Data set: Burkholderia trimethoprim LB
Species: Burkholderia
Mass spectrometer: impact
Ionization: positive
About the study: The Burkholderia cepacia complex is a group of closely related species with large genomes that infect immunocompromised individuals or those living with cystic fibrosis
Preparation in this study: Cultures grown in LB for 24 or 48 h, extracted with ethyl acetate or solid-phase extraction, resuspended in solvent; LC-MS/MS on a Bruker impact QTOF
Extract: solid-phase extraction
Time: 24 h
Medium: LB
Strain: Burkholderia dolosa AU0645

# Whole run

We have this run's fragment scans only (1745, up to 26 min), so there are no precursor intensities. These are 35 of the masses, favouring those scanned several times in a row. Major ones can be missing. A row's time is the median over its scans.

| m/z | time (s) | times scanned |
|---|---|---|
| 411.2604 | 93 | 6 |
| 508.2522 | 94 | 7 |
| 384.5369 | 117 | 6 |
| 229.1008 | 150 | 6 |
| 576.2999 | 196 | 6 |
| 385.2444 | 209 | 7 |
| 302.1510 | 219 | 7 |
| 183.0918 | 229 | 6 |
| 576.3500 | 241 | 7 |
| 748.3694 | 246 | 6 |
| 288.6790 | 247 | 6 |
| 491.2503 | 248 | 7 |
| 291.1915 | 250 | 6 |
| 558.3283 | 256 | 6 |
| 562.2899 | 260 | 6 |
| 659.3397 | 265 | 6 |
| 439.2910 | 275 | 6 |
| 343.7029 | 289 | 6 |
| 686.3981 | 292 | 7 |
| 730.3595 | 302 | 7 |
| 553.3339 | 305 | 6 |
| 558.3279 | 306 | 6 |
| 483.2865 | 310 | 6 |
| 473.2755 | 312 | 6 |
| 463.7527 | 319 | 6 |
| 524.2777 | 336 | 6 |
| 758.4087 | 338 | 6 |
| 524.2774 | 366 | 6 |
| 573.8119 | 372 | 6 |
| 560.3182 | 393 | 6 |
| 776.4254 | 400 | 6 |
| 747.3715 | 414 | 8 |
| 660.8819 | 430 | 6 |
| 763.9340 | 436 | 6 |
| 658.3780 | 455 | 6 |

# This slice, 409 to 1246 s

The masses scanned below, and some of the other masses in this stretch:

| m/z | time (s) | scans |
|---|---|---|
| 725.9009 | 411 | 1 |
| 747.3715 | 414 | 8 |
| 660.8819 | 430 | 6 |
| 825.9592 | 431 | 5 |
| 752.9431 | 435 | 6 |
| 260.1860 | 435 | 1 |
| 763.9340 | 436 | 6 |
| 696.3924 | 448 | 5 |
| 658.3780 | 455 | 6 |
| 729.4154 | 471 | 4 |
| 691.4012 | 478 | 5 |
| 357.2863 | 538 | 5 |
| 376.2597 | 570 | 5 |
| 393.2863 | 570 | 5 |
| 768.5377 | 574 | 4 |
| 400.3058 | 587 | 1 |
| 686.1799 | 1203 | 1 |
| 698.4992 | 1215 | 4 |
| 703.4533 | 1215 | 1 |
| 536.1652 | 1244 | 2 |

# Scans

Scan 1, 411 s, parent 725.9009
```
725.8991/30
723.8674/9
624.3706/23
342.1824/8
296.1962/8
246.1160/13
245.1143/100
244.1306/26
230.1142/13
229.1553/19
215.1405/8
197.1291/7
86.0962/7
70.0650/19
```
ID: By mass alone: 86.0962 C5H12N+, 70.0650 C4H8N+.

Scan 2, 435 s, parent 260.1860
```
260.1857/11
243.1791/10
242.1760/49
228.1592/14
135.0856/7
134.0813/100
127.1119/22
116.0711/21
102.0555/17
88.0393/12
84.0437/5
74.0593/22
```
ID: Composition C13H26NO4+; not identified further. Confidence 1.00. Likely class: Carboxylic acids and derivatives.
Peaks: 74.0593 = C3H8NO+ | 84.0437 = C4H6NO+ | 88.0393 = C3H6NO2+ | 102.0555 = C4H8NO2+ | 116.0711 = C5H10NO2+ | 127.1119 = C8H15O+ | 134.0813 = C5H12NO3+ | 228.1592 = C12H22NO3+ | 242.1760 = C13H24NO3+ | 260.1857 = C13H26NO4+ precursor

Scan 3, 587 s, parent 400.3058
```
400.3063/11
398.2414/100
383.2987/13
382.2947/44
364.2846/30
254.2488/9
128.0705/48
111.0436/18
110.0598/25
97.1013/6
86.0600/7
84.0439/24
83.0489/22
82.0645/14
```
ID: Neutral losses: H2O to 382.2947, 2 H2O to 364.2846. By mass alone: 128.0705 C6H10NO2+, 111.0436 C6H7O2+, 110.0598 C6H8NO+, 97.1013 C7H13+, 86.0600 C4H8NO+, 84.0439 C4H6NO+, 83.0489 C5H7O+.

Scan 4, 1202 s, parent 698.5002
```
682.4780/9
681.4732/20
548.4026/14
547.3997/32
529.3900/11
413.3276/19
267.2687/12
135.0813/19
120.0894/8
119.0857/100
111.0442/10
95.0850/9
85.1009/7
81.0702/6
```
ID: Best ion formula, uncertain: C42H68NO7+. Confidence 0.64.
Chance of each structure for C42H64O7 [M+NH4]+: 0.33 CCCCCCCCCCCCCCCCCC(=O)OCC(O)C1OC(c2ccc(C)c(C)c2)OC2COC(c3ccc(C)c(C)c3)OC21 | 0.67 not listed
Peaks: 81.0702 = C6H9+ | 85.1009 = C6H13+ | 95.0850 = C7H11+ | 111.0442 = C6H7O2+ | 119.0857 = C9H11+ | 135.0813 = C9H11O+ | 267.2687 = C18H35O+ | 529.3900 = C33H53O5+ | 547.3997 = C33H55O6+ | 681.4732 = C42H65O7+

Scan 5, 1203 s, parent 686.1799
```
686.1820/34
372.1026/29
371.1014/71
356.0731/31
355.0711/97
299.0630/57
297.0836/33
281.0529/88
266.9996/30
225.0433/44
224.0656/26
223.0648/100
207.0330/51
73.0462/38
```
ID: No annotation.

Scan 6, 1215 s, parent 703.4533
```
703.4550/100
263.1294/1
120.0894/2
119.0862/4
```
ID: Best ion formula, uncertain: C42H64NaO7+. Another ion of the same compound would help confirm this. Confidence 0.71.
Peaks: 119.0862 = C9H11+ | 703.4550 = C42H64NaO7+ precursor

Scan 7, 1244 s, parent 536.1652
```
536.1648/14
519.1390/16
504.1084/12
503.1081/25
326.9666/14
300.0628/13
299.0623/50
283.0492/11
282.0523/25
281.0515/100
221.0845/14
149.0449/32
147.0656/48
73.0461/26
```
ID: Neutral losses: NH3 to 519.1390. By mass alone: 149.0449 C5H9O5+, 147.0656 C6H11O4+.

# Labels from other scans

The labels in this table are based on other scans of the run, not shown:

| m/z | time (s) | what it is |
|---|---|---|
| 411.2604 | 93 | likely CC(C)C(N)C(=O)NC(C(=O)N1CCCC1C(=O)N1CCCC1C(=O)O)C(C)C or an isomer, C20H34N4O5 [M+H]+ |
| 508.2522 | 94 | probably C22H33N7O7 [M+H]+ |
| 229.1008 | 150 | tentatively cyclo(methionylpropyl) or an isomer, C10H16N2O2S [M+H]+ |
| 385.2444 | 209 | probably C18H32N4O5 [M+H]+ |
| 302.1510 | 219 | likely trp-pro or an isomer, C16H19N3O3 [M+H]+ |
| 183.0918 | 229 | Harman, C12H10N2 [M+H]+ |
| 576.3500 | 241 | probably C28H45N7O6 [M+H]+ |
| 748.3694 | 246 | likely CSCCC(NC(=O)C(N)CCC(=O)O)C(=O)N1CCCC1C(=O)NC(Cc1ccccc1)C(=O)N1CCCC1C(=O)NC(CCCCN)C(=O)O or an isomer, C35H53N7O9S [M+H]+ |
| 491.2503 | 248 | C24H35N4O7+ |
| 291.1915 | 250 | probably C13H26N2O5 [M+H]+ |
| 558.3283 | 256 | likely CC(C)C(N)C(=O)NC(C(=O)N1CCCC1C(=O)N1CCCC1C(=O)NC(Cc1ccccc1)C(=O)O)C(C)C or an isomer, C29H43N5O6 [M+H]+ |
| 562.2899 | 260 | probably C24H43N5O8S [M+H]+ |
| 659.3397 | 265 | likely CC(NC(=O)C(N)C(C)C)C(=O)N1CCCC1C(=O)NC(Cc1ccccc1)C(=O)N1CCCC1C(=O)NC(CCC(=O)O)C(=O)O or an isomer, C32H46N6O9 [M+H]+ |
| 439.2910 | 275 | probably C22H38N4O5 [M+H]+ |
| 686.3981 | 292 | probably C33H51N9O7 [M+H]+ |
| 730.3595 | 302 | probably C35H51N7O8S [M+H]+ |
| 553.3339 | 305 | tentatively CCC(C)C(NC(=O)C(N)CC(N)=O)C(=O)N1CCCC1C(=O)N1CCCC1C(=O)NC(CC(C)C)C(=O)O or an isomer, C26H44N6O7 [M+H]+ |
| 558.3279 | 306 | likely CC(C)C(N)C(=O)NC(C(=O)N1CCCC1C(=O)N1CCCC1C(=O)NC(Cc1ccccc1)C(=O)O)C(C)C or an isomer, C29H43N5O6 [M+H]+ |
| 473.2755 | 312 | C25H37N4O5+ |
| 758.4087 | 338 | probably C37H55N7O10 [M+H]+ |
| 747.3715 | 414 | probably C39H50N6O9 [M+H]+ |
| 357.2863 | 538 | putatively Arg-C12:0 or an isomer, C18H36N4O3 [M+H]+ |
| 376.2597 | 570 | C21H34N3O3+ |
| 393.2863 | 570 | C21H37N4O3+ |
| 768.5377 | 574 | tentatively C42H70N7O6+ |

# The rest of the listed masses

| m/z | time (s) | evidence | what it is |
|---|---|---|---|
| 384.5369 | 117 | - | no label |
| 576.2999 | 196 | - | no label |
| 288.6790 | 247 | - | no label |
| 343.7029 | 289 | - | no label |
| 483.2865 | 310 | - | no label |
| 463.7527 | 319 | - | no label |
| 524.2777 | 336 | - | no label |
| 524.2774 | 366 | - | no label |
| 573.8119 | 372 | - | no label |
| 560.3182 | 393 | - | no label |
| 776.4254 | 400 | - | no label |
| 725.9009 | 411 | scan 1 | no label |
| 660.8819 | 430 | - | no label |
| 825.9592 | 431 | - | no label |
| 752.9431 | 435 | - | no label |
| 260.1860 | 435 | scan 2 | C13H26NO4+ |
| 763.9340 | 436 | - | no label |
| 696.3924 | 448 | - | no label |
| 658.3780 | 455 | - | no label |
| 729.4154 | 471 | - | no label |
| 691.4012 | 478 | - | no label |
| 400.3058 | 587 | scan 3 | no label |
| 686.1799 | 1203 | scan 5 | no label |
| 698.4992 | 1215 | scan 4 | tentatively C42H68NO7+ |
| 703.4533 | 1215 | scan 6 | tentatively C42H64NaO7+ |
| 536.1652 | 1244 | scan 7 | no label |